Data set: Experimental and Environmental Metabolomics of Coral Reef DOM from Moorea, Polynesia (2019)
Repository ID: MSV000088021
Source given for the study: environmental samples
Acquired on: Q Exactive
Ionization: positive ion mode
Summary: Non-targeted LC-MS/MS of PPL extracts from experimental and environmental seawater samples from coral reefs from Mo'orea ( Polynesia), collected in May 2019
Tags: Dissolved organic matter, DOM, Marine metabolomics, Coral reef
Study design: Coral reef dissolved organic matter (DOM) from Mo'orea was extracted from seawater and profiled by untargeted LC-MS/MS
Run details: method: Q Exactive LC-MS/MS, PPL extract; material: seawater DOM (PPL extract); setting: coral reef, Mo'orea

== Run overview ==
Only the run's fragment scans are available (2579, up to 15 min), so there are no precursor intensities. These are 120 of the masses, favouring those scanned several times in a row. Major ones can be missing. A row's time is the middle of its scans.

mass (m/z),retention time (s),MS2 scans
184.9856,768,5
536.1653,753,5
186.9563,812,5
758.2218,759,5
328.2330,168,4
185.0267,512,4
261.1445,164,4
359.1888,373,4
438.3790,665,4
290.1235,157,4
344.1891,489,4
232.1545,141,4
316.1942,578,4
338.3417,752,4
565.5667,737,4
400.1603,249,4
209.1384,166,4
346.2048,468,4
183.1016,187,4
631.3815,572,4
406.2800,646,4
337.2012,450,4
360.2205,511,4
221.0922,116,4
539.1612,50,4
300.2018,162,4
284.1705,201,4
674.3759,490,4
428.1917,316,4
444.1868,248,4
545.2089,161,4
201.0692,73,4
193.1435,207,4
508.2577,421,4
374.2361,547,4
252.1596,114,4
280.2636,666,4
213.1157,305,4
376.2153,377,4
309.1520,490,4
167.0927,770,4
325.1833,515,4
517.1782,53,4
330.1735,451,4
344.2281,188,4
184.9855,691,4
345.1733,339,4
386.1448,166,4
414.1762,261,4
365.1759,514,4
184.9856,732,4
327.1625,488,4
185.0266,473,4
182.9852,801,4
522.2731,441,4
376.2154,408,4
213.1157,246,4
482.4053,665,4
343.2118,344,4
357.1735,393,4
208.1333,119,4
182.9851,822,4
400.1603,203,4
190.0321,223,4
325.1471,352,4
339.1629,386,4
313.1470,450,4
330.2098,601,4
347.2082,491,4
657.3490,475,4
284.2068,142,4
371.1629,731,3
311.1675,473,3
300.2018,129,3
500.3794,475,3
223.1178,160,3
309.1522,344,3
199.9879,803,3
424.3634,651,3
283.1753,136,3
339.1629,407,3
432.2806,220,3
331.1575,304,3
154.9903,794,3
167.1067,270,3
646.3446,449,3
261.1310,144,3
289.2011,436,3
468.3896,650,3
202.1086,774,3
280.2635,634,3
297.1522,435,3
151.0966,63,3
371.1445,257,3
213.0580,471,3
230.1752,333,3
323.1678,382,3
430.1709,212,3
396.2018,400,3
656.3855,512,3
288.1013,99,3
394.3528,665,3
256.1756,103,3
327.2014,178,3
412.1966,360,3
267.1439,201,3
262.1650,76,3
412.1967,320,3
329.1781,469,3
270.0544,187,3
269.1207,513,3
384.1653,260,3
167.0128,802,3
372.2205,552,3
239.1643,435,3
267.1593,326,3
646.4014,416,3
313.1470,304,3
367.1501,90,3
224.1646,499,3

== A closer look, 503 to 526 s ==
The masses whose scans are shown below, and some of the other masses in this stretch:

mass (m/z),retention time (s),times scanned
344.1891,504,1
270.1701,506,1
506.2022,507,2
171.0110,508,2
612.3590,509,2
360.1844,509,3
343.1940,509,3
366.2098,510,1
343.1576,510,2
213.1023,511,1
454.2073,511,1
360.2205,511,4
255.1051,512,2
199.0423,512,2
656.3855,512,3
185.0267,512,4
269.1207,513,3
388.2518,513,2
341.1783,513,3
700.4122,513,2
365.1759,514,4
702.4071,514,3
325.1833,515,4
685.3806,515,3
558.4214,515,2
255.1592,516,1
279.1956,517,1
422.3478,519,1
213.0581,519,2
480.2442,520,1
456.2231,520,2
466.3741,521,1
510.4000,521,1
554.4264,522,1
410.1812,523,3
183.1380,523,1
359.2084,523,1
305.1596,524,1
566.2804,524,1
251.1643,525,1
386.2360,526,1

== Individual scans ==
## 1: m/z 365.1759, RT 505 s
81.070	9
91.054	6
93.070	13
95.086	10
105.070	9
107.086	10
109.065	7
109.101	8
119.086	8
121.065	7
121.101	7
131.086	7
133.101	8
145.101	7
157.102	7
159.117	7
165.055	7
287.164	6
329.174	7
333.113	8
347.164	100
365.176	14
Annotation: Neutral losses: H2O to 347.164. Candidate ion formulas, none certain: C23H25O4+ 0.80. Under C23H25O4+: peaks explained: 347.164 C23H23O3+, 165.055 C9H9O3+, 159.117 C12H15+, 157.102 C12H13+, 145.101 C11H13+, 133.101 C10H13+, 131.086 C10H11+, 121.101 C9H13+, 121.065 C8H9O+, 119.086 C9H11+, 109.101 C8H13+, 109.065 C7H9O+, 107.086 C8H11+, 105.070 C8H9+, 95.086 C7H11+, 93.070 C7H9+, 91.054 C7H7+, 81.070 C6H9+.

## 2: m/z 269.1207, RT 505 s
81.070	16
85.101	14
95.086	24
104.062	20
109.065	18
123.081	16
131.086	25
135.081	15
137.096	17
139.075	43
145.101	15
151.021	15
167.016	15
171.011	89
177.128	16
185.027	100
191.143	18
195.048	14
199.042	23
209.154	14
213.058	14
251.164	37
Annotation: Neutral losses: C4H8 to 213.058. Low-mass fragments fit 145.101 C11H13+, 139.075 C8H11O2+, 137.096 C9H13O+, 135.081 C9H11O+, 131.086 C10H11+, 123.081 C8H11O+, 109.065 C7H9O+, 95.086 C7H11+, 85.101 C6H13+, 81.070 C6H9+. Candidate ion formulas, none certain: C14H21O3S+ 0.39.

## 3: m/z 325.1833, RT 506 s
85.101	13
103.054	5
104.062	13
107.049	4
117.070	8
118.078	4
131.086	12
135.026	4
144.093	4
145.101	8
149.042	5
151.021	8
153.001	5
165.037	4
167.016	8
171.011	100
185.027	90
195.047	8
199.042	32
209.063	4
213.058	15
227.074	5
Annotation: Best ion formula, uncertain: C18H29O3S+. (p = 0.65).
Peak formulas, by exact mass: 227.074 C11H15O3S+ (loss of C7H14) | 213.058 C10H13O3S+ | 199.042 C9H11O3S+ | 195.047 C10H11O2S+ | 185.027 C8H9O3S+ | 171.011 C7H7O3S+ | 167.016 C8H7O2S+ | 165.037 C9H9OS+ | 153.001 C7H5O2S+ | 151.021 C8H7OS+ | 149.042 C9H9S+ | 145.101 C11H13+ | 135.026 C8H7S+ | 131.086 C10H11+ | 117.070 C9H9+ | 107.049 C7H7O+ | 104.062 C8H8+• | 103.054 C8H7+ | 85.101 C6H13+

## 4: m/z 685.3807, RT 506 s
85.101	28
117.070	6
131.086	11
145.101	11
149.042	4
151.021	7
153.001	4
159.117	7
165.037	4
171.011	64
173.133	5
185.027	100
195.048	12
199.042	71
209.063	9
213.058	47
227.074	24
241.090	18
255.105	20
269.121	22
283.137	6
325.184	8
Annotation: Best ion formula, uncertain: C36H61O8S2+. Another ion of the same compound would help confirm this. (p = 0.64).
Peak formulas, by exact mass: 325.184 C18H29O3S+ | 283.137 C15H23O3S+ | 269.121 C14H21O3S+ | 255.105 C13H19O3S+ | 241.090 C12H17O3S+ | 227.074 C11H15O3S+ | 213.058 C10H13O3S+ | 209.063 C11H13O2S+ | 199.042 C9H11O3S+ | 195.048 C10H11O2S+ | 185.027 C8H9O3S+ | 173.133 C13H17+ | 171.011 C7H7O3S+ | 165.037 C9H9OS+ | 159.117 C12H15+ | 153.001 C7H5O2S+ | 151.021 C8H7OS+ | 149.042 C9H9S+ | 145.101 C11H13+ | 131.086 C10H11+ | 117.070 C9H9+ | 85.101 C6H13+

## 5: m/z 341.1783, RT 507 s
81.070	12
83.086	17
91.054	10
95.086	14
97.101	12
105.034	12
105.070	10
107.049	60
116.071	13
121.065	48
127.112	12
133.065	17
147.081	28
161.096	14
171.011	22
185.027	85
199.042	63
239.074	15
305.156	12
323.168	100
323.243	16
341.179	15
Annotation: Best ion formula, uncertain: C18H29O4S+. (p = 0.76).
Peak formulas, by exact mass: 341.179 precursor | 323.168 C18H27O3S+ (loss of H2O) | 239.074 C12H15O3S+ | 199.042 C9H11O3S+ | 185.027 C8H9O3S+ | 171.011 C7H7O3S+ | 161.096 C11H13O+ | 147.081 C10H11O+ | 133.065 C9H9O+ | 127.112 C8H15O+ | 121.065 C8H9O+ | 107.049 C7H7O+ | 105.070 C8H9+ | 105.034 C7H5O+ | 97.101 C7H13+ | 95.086 C7H11+ | 91.054 C7H7+ | 83.086 C6H11+ | 81.070 C6H9+

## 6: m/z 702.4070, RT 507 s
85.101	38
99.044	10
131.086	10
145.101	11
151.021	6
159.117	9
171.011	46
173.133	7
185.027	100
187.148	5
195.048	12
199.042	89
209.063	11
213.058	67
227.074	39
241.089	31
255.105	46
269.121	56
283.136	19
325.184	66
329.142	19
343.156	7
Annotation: Likely formula C18H30O4S ([2M+NH4]+, ion C36H64NO8S2+). Another ion of the same compound would help confirm this. (p = 0.81).
Peak formulas, by exact mass: 343.156 C21H27S2+ | 329.142 C16H25O5S+ | 325.184 C18H29O3S+ | 283.136 C15H23O3S+ | 269.121 C14H21O3S+ | 255.105 C13H19O3S+ | 241.089 C12H17O3S+ | 227.074 C11H15O3S+ | 213.058 C10H13O3S+ | 209.063 C11H13O2S+ | 199.042 C9H11O3S+ | 195.048 C10H11O2S+ | 187.148 C14H19+ | 185.027 C8H9O3S+ | 173.133 C13H17+ | 171.011 C7H7O3S+ | 159.117 C12H15+ | 151.021 C8H7OS+ | 145.101 C11H13+ | 131.086 C10H11+ | 99.044 C5H7O2+ | 85.101 C6H13+

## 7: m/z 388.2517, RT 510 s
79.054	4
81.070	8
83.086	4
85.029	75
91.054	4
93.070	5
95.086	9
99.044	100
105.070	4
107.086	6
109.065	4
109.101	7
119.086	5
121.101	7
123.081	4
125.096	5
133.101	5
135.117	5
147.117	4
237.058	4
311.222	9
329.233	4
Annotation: Best formula C20H37NO4S as [M+H]+; not identified further.
Peak formulas, by exact mass: 311.222 C18H31O4+ (loss of C2H7NS) | 135.117 C10H15+ | 133.101 C10H13+ | 125.096 C8H13O+ | 121.101 C9H13+ | 119.086 C9H11+ | 109.101 C8H13+ | 109.065 C7H9O+ | 107.086 C8H11+ | 99.044 C5H7O2+ | 95.086 C7H11+ | 93.070 C7H9+ | 85.029 C4H5O2+ | 81.070 C6H9+

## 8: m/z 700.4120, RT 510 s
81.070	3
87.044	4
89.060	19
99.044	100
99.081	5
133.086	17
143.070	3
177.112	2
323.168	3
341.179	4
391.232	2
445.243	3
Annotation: Likely formula C32H58O15 ([M+NH4]+, ion C32H62NO15+). (p = 0.99).
Peak formulas, by exact mass: 133.086 C6H13O3+ | 99.081 C6H11O+ | 99.044 C5H7O2+ | 89.060 C4H9O2+

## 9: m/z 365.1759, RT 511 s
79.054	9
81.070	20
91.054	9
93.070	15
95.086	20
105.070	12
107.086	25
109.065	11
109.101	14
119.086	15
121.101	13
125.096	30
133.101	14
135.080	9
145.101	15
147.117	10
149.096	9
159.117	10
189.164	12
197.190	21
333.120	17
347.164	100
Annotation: Candidate ion formulas, none certain: C23H25O4+ 0.74. Under C23H25O4+: assigned product ions: 347.164 C23H23O3+, 159.117 C12H15+, 149.096 C10H13O+, 147.117 C11H15+, 145.101 C11H13+, 135.080 C9H11O+, 133.101 C10H13+, 125.096 C8H13O+, 121.101 C9H13+, 119.086 C9H11+, 109.101 C8H13+, 109.065 C7H9O+, 107.086 C8H11+, 105.070 C8H9+, 95.086 C7H11+, 93.070 C7H9+, 91.054 C7H7+, 81.070 C6H9+, 79.054 C6H7+.

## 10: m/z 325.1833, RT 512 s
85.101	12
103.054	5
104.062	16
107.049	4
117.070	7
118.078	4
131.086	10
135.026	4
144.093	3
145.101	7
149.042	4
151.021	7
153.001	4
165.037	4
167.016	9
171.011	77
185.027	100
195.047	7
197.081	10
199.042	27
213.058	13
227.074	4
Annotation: Elutes with scan 6, and the two masses fit one molecule, C18H30O4S, as [2M+NH4]+ there and [M+H-H2O]+ here. So this ion is probably C18H29O3S+.
Peak formulas, by exact mass: 213.058 C10H13O3S+ | 199.042 C9H11O3S+ | 195.047 C10H11O2S+ | 185.027 C8H9O3S+ | 171.011 C7H7O3S+ | 167.016 C8H7O2S+ | 151.021 C8H7OS+ | 149.042 C9H9S+ | 145.101 C11H13+ | 131.086 C10H11+ | 117.070 C9H9+ | 104.062 C8H8+• | 103.054 C8H7+ | 85.101 C6H13+

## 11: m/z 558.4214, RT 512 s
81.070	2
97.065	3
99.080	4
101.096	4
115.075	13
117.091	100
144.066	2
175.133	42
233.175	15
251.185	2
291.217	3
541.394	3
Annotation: [M+NH4]+ of C27H56O10; best candidate, uncertain: PPG (9), CC(O)COC(C)COC(C)COC(C)COC(C)COC(C)COC(C)COC(C)COC(C)CO. (p = 0.67). Class: Organooxygen compounds.
Peak formulas, by exact mass: 233.175 C12H25O4+ | 175.133 C9H19O3+ | 117.091 C6H13O2+ | 115.075 C6H11O2+ | 99.080 C6H11O+
Ranked candidates for C27H56O10 [M+NH4]+: PPG (9), CC(O)COC(C)COC(C)COC(C)COC(C)COC(C)COC(C)COC(C)COC(C)CO: 0.67 | not listed: 0.33

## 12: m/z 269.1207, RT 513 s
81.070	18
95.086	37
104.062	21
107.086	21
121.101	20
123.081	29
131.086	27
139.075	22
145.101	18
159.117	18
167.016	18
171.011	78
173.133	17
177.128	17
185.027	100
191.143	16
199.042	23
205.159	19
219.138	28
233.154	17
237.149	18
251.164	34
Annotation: Low-mass fragments fit 173.133 C13H17+, 159.117 C12H15+, 145.101 C11H13+, 139.075 C8H11O2+, 131.086 C10H11+, 123.081 C8H11O+, 121.101 C9H13+, 107.086 C8H11+, 95.086 C7H11+, 81.070 C6H9+. Candidate ion formulas, none certain: C14H21O3S+ 0.27.

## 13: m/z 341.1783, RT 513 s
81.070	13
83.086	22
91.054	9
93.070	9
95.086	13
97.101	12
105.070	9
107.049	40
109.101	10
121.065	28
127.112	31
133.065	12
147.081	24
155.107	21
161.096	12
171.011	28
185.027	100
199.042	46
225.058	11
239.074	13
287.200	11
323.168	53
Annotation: Best ion formula, uncertain: C18H29O4S+. (p = 0.76).
Peak formulas, by exact mass: 323.168 C18H27O3S+ (loss of H2O) | 239.074 C12H15O3S+ | 225.058 C11H13O3S+ | 199.042 C9H11O3S+ | 185.027 C8H9O3S+ | 171.011 C7H7O3S+ | 161.096 C11H13O+ | 155.107 C9H15O2+ | 147.081 C10H11O+ | 133.065 C9H9O+ | 127.112 C8H15O+ | 121.065 C8H9O+ | 109.101 C8H13+ | 107.049 C7H7O+ | 105.070 C8H9+ | 97.101 C7H13+ | 95.086 C7H11+ | 93.070 C7H9+ | 91.054 C7H7+ | 83.086 C6H11+ | 81.070 C6H9+

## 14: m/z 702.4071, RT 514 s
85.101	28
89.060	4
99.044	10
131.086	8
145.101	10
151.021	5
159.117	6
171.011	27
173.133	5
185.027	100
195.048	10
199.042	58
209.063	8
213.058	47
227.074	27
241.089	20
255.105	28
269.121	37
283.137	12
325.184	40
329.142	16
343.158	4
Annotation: Likely formula C18H30O4S ([2M+NH4]+, ion C36H64NO8S2+). Another ion of the same compound would help confirm this. (p = 0.73).
Peak formulas, by exact mass: 343.158 C17H27O5S+ | 329.142 C16H25O5S+ | 325.184 C18H29O3S+ | 283.137 C15H23O3S+ | 269.121 C14H21O3S+ | 255.105 C13H19O3S+ | 241.089 C12H17O3S+ | 227.074 C11H15O3S+ | 213.058 C10H13O3S+ | 209.063 C11H13O2S+ | 199.042 C9H11O3S+ | 195.048 C10H11O2S+ | 185.027 C8H9O3S+ | 173.133 C13H17+ | 171.011 C7H7O3S+ | 159.117 C12H15+ | 151.021 C8H7OS+ | 145.101 C11H13+ | 131.086 C10H11+ | 99.044 C5H7O2+ | 85.101 C6H13+

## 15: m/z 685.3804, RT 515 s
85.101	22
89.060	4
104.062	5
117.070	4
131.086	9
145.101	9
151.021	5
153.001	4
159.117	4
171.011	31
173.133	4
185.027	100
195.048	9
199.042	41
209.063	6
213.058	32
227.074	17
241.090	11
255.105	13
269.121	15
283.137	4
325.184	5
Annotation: Comes out with scan 6, and together they fit one molecule, C18H30O4S, as [2M+NH4]+ there and [2M+H]+ here. So this ion is probably C36H61O8S2+.
Peak formulas, by exact mass: 325.184 C18H29O3S+ | 283.137 C15H23O3S+ | 269.121 C14H21O3S+ | 255.105 C13H19O3S+ | 241.090 C12H17O3S+ | 227.074 C11H15O3S+ | 213.058 C10H13O3S+ | 209.063 C11H13O2S+ | 199.042 C9H11O3S+ | 195.048 C10H11O2S+ | 185.027 C8H9O3S+ | 171.011 C7H7O3S+ | 159.117 C12H15+ | 151.021 C8H7OS+ | 145.101 C11H13+ | 131.086 C10H11+ | 85.101 C6H13+

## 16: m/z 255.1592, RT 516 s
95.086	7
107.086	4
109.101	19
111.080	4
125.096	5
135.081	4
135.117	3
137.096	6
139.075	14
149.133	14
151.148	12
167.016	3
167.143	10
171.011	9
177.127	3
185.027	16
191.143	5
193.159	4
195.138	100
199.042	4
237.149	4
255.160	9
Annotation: Ion formula C14H23O4+; adduct and structure open. (p = 0.99).
Peak formulas, by exact mass: 255.160 precursor | 237.149 C14H21O3+ (loss of H2O) | 195.138 C12H19O2+ (loss of C2H4O2) | 193.159 C13H21O+ (loss of CH2O3) | 191.143 C13H19O+ (loss of CH2O2 + H2O) | 167.143 C11H19O+ (loss of C3H4O3) | 151.148 C11H19+ | 149.133 C11H17+ | 139.075 C8H11O2+ | 137.096 C9H13O+ | 135.081 C9H11O+ | 125.096 C8H13O+ | 109.101 C8H13+ | 107.086 C8H11+ | 95.086 C7H11+

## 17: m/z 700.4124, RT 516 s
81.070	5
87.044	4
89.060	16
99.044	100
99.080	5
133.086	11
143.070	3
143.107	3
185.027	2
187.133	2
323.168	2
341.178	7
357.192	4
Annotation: Likely formula C32H58O15 ([M+NH4]+, ion C32H62NO15+). (p = 0.98).
Peak formulas, by exact mass: 133.086 C6H13O3+ | 99.080 C6H11O+ | 99.044 C5H7O2+ | 89.060 C4H9O2+ | 87.044 C4H7O2+ | 81.070 C6H9+

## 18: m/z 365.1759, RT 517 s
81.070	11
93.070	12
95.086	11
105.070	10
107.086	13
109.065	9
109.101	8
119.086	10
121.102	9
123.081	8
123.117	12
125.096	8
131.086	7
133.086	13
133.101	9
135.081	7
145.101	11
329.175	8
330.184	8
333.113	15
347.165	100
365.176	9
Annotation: The ion is best explained as C20H26FO5+.
Peak formulas, by exact mass: 365.176 precursor | 347.165 C20H24FO4+ (loss of H2O) | 329.175 C20H25O4+ (loss of HFO) | 145.101 C11H13+ | 133.101 C10H13+ | 125.096 C8H13O+ | 123.117 C9H15+ | 123.081 C8H11O+ | 119.086 C9H11+ | 109.101 C8H13+ | 109.065 C7H9O+ | 107.086 C8H11+ | 105.070 C8H9+ | 95.086 C7H11+ | 93.070 C7H9+ | 81.070 C6H9+

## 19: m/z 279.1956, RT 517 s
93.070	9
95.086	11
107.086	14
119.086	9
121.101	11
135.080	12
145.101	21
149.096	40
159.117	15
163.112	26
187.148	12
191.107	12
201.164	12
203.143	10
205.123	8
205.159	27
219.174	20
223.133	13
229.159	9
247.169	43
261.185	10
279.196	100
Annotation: Ion formula C17H27O3+; adduct and structure open. (p = 1.00).
Peak formulas, by exact mass: 279.196 precursor | 261.185 C17H25O2+ (loss of H2O) | 247.169 C16H23O2+ (loss of CH4O) | 229.159 C16H21O+ | 223.133 C13H19O3+ (loss of C4H8) | 219.174 C15H23O+ (loss of C2H4O2) | 205.159 C14H21O+ (loss of C3H6O2) | 205.123 C13H17O2+ (loss of C4H10O) | 203.143 C14H19O+ (loss of C3H8O2) | 201.164 C15H21+ (loss of C2H6O3) | 191.107 C12H15O2+ (loss of C5H12O) | 187.148 C14H19+ (loss of C3H8O3) | 163.112 C11H15O+ | 159.117 C12H15+ | 149.096 C10H13O+ | 145.101 C11H13+ | 135.080 C9H11O+ | 121.101 C9H13+ | 119.086 C9H11+ | 107.086 C8H11+ | 95.086 C7H11+ | 93.070 C7H9+

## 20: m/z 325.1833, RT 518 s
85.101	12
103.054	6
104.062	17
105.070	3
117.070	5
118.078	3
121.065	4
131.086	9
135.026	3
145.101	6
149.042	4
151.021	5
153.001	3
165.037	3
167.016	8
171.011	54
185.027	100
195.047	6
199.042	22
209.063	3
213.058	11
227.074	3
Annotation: Elutes with scan 6, and together they fit one molecule, C18H30O4S, as [2M+NH4]+ there and [M+H-H2O]+ here. So this ion is probably C18H29O3S+.
Peak formulas, by exact mass: 213.058 C10H13O3S+ | 199.042 C9H11O3S+ | 195.047 C10H11O2S+ | 185.027 C8H9O3S+ | 171.011 C7H7O3S+ | 167.016 C8H7O2S+ | 151.021 C8H7OS+ | 145.101 C11H13+ | 131.086 C10H11+ | 117.070 C9H9+ | 104.062 C8H8+• | 103.054 C8H7+ | 85.101 C6H13+

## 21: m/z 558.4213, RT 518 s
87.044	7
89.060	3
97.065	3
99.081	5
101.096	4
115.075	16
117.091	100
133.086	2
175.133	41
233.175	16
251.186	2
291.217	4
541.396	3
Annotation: [M+NH4]+ of C27H56O10; best candidate, uncertain: PPG (9), CC(O)COC(C)COC(C)COC(C)COC(C)COC(C)COC(C)COC(C)COC(C)CO. (p = 0.67).
Peak formulas, by exact mass: 233.175 C12H25O4+ | 175.133 C9H19O3+ | 117.091 C6H13O2+ | 115.075 C6H11O2+ | 99.081 C6H11O+ | 87.044 C4H7O2+
Ranked candidates for C27H56O10 [M+NH4]+: PPG (9), CC(O)COC(C)COC(C)COC(C)COC(C)COC(C)COC(C)COC(C)COC(C)CO: 0.67 | not listed: 0.33

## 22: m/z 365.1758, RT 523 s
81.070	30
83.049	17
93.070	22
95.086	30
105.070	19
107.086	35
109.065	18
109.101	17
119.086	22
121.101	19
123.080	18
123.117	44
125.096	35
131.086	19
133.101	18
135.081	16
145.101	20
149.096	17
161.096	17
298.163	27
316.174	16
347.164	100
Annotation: Candidate ion formulas, none certain: C23H25O4+ 0.76. Under C23H25O4+: fragments: 347.164 C23H23O3+, 161.096 C11H13O+, 149.096 C10H13O+, 145.101 C11H13+, 135.081 C9H11O+, 133.101 C10H13+, 131.086 C10H11+, 125.096 C8H13O+, 123.117 C9H15+, 123.080 C8H11O+, 121.101 C9H13+, 119.086 C9H11+, 109.101 C8H13+, 109.065 C7H9O+, 107.086 C8H11+, 105.070 C8H9+, 95.086 C7H11+, 93.070 C7H9+, 83.049 C5H7O+, 81.070 C6H9+.

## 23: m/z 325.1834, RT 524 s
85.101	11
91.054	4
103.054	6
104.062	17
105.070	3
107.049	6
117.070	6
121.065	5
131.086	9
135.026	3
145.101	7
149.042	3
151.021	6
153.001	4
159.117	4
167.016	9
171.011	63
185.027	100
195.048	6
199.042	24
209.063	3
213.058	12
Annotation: This mass peaks at the same time as that of scan 6, and together they fit one molecule, C18H30O4S, as [2M+NH4]+ there and [M+H-H2O]+ here. So this ion is probably C18H29O3S+.
Peak formulas, by exact mass: 213.058 C10H13O3S+ | 199.042 C9H11O3S+ | 195.048 C10H11O2S+ | 185.027 C8H9O3S+ | 171.011 C7H7O3S+ | 167.016 C8H7O2S+ | 151.021 C8H7OS+ | 145.101 C11H13+ | 131.086 C10H11+ | 121.065 C8H9O+ | 117.070 C9H9+ | 107.049 C7H7O+ | 104.062 C8H8+• | 103.054 C8H7+ | 85.101 C6H13+

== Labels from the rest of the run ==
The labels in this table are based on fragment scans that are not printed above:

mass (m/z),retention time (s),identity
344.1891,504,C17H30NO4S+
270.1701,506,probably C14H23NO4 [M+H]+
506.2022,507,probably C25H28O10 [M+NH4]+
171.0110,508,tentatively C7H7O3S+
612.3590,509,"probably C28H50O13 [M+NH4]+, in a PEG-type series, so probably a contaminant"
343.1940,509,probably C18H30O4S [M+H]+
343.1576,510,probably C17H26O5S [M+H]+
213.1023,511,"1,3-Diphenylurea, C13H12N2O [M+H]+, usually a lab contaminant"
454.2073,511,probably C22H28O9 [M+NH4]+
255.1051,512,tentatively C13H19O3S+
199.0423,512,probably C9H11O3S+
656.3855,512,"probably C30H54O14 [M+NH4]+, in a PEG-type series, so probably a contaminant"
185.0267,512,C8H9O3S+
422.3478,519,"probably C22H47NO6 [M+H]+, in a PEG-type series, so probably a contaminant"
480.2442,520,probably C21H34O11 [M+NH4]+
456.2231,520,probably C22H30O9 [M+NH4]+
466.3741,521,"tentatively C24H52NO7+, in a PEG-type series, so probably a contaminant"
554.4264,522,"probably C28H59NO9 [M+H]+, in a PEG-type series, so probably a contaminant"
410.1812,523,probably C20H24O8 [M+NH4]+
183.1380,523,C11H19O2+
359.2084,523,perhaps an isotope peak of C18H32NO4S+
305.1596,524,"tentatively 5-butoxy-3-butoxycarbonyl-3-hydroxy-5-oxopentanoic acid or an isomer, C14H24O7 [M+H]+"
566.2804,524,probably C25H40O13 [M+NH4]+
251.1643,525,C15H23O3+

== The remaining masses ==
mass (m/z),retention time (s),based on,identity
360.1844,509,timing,probably [M+NH4]+ of the molecule that gives 343.1576 (C17H26O5S)
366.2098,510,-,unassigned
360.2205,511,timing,probably [M+NH4]+ of the molecule that gives 343.1940 (C18H30O4S)
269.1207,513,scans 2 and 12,unassigned
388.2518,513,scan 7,probably C20H37NO4S [M+H]+
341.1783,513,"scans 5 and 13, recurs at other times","tentatively C18H29O4S+ (perhaps background, or a peak's tail)"
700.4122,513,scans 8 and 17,"probably C32H58O15 [M+NH4]+, in a PEG-type series, so probably a contaminant"
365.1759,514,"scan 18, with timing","C20H26FO5+, though it may just be [M+Na]+ of the molecule that gives 343.1940 (C18H30O4S)"
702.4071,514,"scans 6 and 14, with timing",probably [2M+NH4]+ of the molecule that gives 343.1940 (C18H30O4S)
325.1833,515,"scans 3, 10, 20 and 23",tentatively C18H29O3S+
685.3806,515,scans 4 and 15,tentatively C36H61O8S2+
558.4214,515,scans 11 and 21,"tentatively PPG (9), C27H56O10 [M+NH4]+, usually a lab contaminant"
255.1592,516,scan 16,C14H23O4+
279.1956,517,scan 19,C17H27O3+
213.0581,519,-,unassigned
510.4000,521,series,"likely a PEG-type polymer or detergent, in a series with steps of C2H4O"
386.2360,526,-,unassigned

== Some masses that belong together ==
- At 509 s, 3 masses probably come from one molecule, C18H30O4S: 343.1940 [M+H]+, 360.2205 [M+NH4]+ and 702.4071 [2M+NH4]+.
- At 510 s, 2 masses probably come from one molecule, C17H26O5S: 343.1576 [M+H]+ and 360.1844 [M+NH4]+.